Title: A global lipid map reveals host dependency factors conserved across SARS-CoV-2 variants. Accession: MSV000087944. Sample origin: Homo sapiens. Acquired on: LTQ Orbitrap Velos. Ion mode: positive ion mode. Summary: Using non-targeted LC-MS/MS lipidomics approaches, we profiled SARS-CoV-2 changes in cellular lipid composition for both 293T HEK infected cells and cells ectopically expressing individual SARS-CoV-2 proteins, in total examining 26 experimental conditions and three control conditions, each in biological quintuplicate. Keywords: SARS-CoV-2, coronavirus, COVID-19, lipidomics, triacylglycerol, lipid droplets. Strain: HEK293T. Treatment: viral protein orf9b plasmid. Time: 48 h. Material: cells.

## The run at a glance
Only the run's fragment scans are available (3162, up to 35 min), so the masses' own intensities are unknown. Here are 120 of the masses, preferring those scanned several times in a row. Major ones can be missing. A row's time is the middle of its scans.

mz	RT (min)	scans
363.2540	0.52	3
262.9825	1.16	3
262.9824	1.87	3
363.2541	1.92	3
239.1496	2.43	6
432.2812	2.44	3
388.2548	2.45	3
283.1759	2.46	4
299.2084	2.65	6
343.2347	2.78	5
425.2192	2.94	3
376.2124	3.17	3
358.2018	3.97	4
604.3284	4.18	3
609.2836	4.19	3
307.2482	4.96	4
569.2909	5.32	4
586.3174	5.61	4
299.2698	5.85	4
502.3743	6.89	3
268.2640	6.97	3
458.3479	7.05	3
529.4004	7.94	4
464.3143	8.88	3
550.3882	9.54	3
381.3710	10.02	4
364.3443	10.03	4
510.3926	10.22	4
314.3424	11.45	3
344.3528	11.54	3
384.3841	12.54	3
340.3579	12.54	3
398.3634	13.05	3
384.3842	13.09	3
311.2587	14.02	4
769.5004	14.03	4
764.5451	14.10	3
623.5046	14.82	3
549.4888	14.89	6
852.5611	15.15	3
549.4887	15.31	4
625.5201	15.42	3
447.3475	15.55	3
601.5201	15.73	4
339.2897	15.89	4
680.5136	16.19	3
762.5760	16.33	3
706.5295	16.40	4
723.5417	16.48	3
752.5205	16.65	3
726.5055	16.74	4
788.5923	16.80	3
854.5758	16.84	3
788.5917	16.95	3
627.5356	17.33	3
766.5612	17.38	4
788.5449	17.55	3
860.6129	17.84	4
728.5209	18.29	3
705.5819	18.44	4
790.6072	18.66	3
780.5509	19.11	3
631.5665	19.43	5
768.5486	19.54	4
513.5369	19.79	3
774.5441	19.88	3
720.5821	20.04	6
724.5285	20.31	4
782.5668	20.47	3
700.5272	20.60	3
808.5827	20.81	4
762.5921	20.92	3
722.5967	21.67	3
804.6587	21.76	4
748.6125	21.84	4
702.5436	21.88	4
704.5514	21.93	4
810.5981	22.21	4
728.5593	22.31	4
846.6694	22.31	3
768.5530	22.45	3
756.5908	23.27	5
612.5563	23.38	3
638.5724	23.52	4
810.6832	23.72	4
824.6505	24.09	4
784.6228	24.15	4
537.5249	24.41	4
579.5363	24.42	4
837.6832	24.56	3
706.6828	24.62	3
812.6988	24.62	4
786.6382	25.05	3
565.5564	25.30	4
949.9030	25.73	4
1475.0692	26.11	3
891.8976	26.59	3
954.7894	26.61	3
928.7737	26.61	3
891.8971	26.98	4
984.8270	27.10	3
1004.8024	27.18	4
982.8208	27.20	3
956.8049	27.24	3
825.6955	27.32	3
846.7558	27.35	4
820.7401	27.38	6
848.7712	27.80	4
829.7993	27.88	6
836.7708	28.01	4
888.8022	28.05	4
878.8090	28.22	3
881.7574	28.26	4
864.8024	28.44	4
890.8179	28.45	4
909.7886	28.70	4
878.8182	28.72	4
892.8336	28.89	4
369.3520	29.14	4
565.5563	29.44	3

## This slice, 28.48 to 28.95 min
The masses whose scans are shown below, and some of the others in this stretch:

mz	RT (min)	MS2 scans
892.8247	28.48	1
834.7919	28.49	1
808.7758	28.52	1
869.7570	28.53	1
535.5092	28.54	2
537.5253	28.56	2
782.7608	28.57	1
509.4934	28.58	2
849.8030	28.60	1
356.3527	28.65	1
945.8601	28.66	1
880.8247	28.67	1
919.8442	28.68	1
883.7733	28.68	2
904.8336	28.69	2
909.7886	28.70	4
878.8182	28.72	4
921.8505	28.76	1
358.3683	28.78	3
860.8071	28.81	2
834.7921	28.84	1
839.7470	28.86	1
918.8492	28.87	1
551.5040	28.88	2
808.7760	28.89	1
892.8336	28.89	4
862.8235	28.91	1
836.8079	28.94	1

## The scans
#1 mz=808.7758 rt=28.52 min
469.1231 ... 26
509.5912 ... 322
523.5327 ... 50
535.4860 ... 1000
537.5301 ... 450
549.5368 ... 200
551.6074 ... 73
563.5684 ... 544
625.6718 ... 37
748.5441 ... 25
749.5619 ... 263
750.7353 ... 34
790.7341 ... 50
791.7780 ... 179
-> Best ion formula, uncertain: C51H102NO5+.

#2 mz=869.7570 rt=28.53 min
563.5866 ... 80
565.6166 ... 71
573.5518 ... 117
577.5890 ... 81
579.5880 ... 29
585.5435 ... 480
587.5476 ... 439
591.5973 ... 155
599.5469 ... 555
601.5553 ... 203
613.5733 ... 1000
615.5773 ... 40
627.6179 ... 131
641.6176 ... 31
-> Best ion formula, uncertain: C56H101O6+. This scan alone may not settle the call.

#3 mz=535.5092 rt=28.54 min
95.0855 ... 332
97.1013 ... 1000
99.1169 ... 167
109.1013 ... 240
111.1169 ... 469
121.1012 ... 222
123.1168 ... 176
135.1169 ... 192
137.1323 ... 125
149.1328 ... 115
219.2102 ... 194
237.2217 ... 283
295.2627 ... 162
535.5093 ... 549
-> Best ion formula, uncertain: C35H67O3+. Estimated probability 0.58.
Annotated peaks:
- m/z 535.5093 C35H67O3+ precursor
- m/z 295.2627 C19H35O2+
- m/z 237.2217 C16H29O+
- m/z 219.2102 C16H27+
- m/z 149.1328 C11H17+
- m/z 137.1323 C10H17+
- m/z 135.1169 C10H15+
- m/z 123.1168 C9H15+
- m/z 121.1012 C9H13+
- m/z 111.1169 C8H15+
- m/z 109.1013 C8H13+
- m/z 99.1169 C7H15+
- m/z 97.1013 C7H13+
- m/z 95.0855 C7H11+

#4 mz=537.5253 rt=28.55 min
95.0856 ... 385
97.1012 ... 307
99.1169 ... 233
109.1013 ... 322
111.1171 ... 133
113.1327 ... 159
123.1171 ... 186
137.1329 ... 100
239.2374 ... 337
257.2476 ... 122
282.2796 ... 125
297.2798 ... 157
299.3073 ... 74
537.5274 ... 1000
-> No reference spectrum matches. Ranked ion formulas (unconfirmed): C35H69O3+ 0.76. The first would be C35H68O3 as [M+H]+. If C35H69O3+: assigned product ions: 297.2798 C19H37O2+, 257.2476 C16H33O2+, 239.2374 C16H31O+, 137.1329 C10H17+, 123.1171 C9H15+, 113.1327 C8H17+, 111.1171 C8H15+, 109.1013 C8H13+, 99.1169 C7H15+, 97.1012 C7H13+, 95.0856 C7H11+.

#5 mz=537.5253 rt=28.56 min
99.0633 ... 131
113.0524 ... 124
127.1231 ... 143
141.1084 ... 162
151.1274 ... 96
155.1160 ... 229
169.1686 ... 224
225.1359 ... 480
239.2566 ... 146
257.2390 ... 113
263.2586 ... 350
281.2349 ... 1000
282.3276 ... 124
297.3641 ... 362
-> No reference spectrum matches. Formula: undetermined. Fragments with one fitting formula: 127.1231 C7H15N2+.

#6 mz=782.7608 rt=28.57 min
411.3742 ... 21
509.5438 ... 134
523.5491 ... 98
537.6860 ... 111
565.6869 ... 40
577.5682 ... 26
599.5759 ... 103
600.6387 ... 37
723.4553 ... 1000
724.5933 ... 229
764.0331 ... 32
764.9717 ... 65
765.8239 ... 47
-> Best ion formula, uncertain: C49H100NO5+. This scan alone may not settle the call. Some main peaks are unassigned, so the spectrum may be mixed.

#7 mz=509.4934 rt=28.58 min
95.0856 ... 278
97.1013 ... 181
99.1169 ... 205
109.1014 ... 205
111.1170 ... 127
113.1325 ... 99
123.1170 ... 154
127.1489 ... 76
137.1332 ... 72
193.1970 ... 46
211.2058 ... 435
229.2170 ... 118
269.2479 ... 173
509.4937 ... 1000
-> Best ion formula, uncertain: C33H65O3+. Estimated probability 0.81.
Annotated peaks:
- m/z 509.4937 C33H65O3+ precursor
- m/z 269.2479 C17H33O2+
- m/z 229.2170 C14H29O2+
- m/z 211.2058 C14H27O+
- m/z 137.1332 C10H17+
- m/z 127.1489 C9H19+
- m/z 123.1170 C9H15+
- m/z 113.1325 C8H17+
- m/z 111.1170 C8H15+
- m/z 109.1014 C8H13+
- m/z 99.1169 C7H15+
- m/z 97.1013 C7H13+
- m/z 95.0856 C7H11+

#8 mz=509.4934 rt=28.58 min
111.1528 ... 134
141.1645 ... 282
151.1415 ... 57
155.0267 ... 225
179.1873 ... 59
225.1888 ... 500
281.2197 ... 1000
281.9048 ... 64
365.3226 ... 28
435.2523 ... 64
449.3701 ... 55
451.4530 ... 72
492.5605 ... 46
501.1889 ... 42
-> Best ion formula, uncertain: C33H65O3+. This scan alone may not settle the call. Some main peaks are unassigned, so the spectrum may be mixed.

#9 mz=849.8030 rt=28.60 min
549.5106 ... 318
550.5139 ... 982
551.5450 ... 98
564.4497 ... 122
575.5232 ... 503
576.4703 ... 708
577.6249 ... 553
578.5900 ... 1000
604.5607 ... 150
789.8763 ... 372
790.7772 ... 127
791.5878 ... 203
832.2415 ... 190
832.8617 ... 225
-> Best ion formula, uncertain: C53H105N2O5+. This ion alone may not settle the call.

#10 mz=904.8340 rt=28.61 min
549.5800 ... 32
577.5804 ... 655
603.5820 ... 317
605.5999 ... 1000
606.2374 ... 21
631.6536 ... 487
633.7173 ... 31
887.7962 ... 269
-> Best ion formula, uncertain: C57H110NO6+.

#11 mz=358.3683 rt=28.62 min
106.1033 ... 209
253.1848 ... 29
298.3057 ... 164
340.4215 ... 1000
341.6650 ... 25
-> Best ion formula, uncertain: C22H48NO2+. Some main peaks are unassigned, so the spectrum may be mixed.

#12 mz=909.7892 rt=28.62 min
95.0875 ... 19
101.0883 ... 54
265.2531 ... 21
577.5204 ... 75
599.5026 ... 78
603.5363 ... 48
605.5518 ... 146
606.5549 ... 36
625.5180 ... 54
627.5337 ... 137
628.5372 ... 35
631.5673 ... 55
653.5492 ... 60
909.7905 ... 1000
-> C57H106NaO6+; most likely C57H106O6 as [M+Na]+. No structure assigned. Estimated probability 0.95. Class: Glycerolipids.
Annotated peaks:
- m/z 909.7905 C57H106NaO6+ precursor
- m/z 653.5492 C41H74NaO4+
- m/z 631.5673 C41H75O4+
- m/z 625.5180 C39H70NaO4+
- m/z 605.5518 C39H73O4+
- m/z 603.5363 C39H71O4+
- m/z 577.5204 C37H69O4+
- m/z 265.2531 C18H33O+

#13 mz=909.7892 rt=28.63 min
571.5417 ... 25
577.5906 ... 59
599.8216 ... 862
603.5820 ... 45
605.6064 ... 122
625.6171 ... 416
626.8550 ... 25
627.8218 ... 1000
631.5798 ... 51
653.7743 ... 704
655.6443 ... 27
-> The ion is C57H106NaO6+. This scan alone may not settle the call.

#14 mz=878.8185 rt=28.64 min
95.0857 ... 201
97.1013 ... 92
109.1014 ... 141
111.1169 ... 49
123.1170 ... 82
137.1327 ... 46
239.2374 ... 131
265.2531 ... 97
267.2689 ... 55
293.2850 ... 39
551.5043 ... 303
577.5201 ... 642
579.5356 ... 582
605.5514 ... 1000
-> [M+NH4]+ of TG 52:1, C55H104O6 (rule-based lipid annotation).
Annotated peaks:
- m/z 605.5514 C39H73O4+
- m/z 579.5356 C37H71O4+
- m/z 577.5201 C37H69O4+
- m/z 551.5043 C35H67O4+
- m/z 267.2689 C18H35O+
- m/z 265.2531 C18H33O+
- m/z 239.2374 C16H31O+
- m/z 137.1327 C10H17+
- m/z 123.1170 C9H15+
- m/z 111.1169 C8H15+
- m/z 109.1014 C8H13+
- m/z 97.1013 C7H13+
- m/z 95.0857 C7H11+

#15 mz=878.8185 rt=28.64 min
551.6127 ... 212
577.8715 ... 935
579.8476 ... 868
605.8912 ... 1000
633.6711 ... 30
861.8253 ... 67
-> Best ion formula, uncertain: C55H108NO6+. This scan alone may not settle the call. Some main peaks are unassigned, so the spectrum may be mixed.

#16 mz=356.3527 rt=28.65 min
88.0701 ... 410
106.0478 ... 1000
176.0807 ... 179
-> The ion is C22H46NO2+. Some main peaks are unassigned, so the spectrum may be mixed.

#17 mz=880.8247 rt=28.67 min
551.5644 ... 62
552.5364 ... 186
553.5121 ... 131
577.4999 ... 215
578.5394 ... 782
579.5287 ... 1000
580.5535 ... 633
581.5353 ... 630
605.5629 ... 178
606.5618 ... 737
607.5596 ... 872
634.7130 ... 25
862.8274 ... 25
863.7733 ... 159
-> Best ion formula, uncertain: C55H108NO6+. The selected precursor is its M+2 isotope peak.

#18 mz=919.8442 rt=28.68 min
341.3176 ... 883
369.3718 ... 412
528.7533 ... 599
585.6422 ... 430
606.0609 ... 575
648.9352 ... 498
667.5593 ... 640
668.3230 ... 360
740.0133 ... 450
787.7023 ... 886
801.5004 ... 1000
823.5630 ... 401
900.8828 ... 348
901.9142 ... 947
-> Best ion formula, uncertain: C57H111N2O6+. This ion alone may not settle the call.

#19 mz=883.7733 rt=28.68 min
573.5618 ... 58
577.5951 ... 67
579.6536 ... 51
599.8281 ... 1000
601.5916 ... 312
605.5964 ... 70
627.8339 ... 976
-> Appears at about the same time as scan 14, and the two masses fit one molecule, C55H104O6, as [M+NH4]+ there and [M+Na]+ here. So this ion is probably C55H104NaO6+.

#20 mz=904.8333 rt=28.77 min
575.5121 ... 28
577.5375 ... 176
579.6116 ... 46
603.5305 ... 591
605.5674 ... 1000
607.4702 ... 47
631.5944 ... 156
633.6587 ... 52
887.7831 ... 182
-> Appears at about the same time as scan 12, and together they fit one molecule, C57H106O6, as [M+Na]+ there and [M+NH4]+ here. So this ion is probably C57H110NO6+.

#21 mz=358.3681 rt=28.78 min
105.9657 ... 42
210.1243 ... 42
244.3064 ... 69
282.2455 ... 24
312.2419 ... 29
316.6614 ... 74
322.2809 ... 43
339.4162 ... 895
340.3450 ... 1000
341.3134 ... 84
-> Best ion formula, uncertain: C22H48NO2+. Some main peaks are unassigned, so the spectrum may be mixed.

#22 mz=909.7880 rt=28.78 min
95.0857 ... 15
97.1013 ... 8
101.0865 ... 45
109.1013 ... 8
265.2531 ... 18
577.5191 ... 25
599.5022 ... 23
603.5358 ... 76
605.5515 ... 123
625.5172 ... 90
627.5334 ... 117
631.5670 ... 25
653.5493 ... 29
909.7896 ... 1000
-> C57H106NaO6+; most likely C57H106O6 as [M+Na]+. No structure assigned. Estimated probability 0.92. Class: Glycerolipids.
Annotated peaks:
- m/z 909.7896 C57H106NaO6+ precursor
- m/z 653.5493 C41H74NaO4+
- m/z 631.5670 C41H75O4+
- m/z 627.5334 C39H72NaO4+
- m/z 625.5172 C39H70NaO4+
- m/z 605.5515 C39H73O4+
- m/z 603.5358 C39H71O4+
- m/z 599.5022 C37H68NaO4+
- m/z 265.2531 C18H33O+
- m/z 109.1013 C8H13+
- m/z 97.1013 C7H13+
- m/z 95.0857 C7H11+

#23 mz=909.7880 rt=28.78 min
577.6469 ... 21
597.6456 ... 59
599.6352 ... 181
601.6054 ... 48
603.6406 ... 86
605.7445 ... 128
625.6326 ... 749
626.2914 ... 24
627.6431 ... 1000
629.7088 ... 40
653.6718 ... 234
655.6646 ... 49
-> The ion is C57H106NaO6+. This scan alone may not settle the call.

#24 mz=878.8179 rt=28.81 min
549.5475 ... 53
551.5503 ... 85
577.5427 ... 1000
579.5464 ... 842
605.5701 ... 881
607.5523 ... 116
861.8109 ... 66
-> Best ion formula, uncertain: C55H108NO6+.

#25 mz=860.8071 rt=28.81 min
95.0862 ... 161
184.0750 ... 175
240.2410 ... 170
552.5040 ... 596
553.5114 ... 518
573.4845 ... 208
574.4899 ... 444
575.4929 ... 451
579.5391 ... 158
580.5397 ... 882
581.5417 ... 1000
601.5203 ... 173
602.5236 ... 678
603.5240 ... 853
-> Best ion formula, uncertain: C55H106NO5+. This scan alone may not settle the call.

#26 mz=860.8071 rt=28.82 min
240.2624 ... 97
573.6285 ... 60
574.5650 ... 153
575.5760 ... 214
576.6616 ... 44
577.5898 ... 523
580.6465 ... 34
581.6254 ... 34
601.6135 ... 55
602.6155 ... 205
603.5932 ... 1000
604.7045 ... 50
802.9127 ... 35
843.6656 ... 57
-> Best ion formula, uncertain: C55H106NO5+.

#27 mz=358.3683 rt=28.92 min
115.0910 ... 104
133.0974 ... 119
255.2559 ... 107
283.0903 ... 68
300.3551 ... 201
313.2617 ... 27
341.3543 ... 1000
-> Best ion formula, uncertain: C22H48NO2+. Some main peaks are unassigned, so the spectrum may be mixed.

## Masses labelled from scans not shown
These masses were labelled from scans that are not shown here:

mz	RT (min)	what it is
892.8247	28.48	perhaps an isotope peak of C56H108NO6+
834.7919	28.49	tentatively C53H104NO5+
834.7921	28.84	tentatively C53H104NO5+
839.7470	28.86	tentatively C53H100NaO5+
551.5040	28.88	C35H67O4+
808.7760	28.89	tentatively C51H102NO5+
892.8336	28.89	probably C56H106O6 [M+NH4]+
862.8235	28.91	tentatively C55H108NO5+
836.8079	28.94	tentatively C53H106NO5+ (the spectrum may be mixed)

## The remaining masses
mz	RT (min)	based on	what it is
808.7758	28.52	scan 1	tentatively C51H102NO5+
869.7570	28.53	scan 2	tentatively C56H101O6+
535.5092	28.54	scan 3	tentatively C35H67O3+
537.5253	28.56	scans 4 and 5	unknown
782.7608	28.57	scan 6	tentatively C49H100NO5+ (the spectrum may be mixed)
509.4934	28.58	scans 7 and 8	tentatively C33H65O3+
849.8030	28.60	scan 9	tentatively C53H105N2O5+
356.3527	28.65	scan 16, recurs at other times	probably C22H46NO2+ (the spectrum may be mixed) (perhaps background, or a peak's tail)
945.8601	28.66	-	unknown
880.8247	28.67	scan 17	perhaps an isotope peak of C55H108NO6+
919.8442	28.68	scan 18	tentatively C57H111N2O6+
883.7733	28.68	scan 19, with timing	probably [M+Na]+ of the molecule that gives 878.8182 (TG 52:1)
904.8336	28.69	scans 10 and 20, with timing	probably [M+NH4]+ of the molecule that gives 909.7886 (C57H106O6)
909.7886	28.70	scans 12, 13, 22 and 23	probably C57H106O6 [M+Na]+
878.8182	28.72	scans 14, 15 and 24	TG 52:1, C55H104O6 [M+NH4]+
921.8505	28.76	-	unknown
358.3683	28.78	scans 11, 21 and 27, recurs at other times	tentatively C22H48NO2+ (the spectrum may be mixed) (perhaps background, or a peak's tail)
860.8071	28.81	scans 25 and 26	tentatively C55H106NO5+
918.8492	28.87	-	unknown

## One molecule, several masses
- At 28.70 min, 2 masses probably come from one molecule, C57H106O6: 909.7886 [M+Na]+ and 904.8336 [M+NH4]+.
- At 28.72 min, 2 masses probably come from one molecule, TG 52:1 (C55H104O6): 878.8182 [M+NH4]+ and 883.7733 [M+Na]+.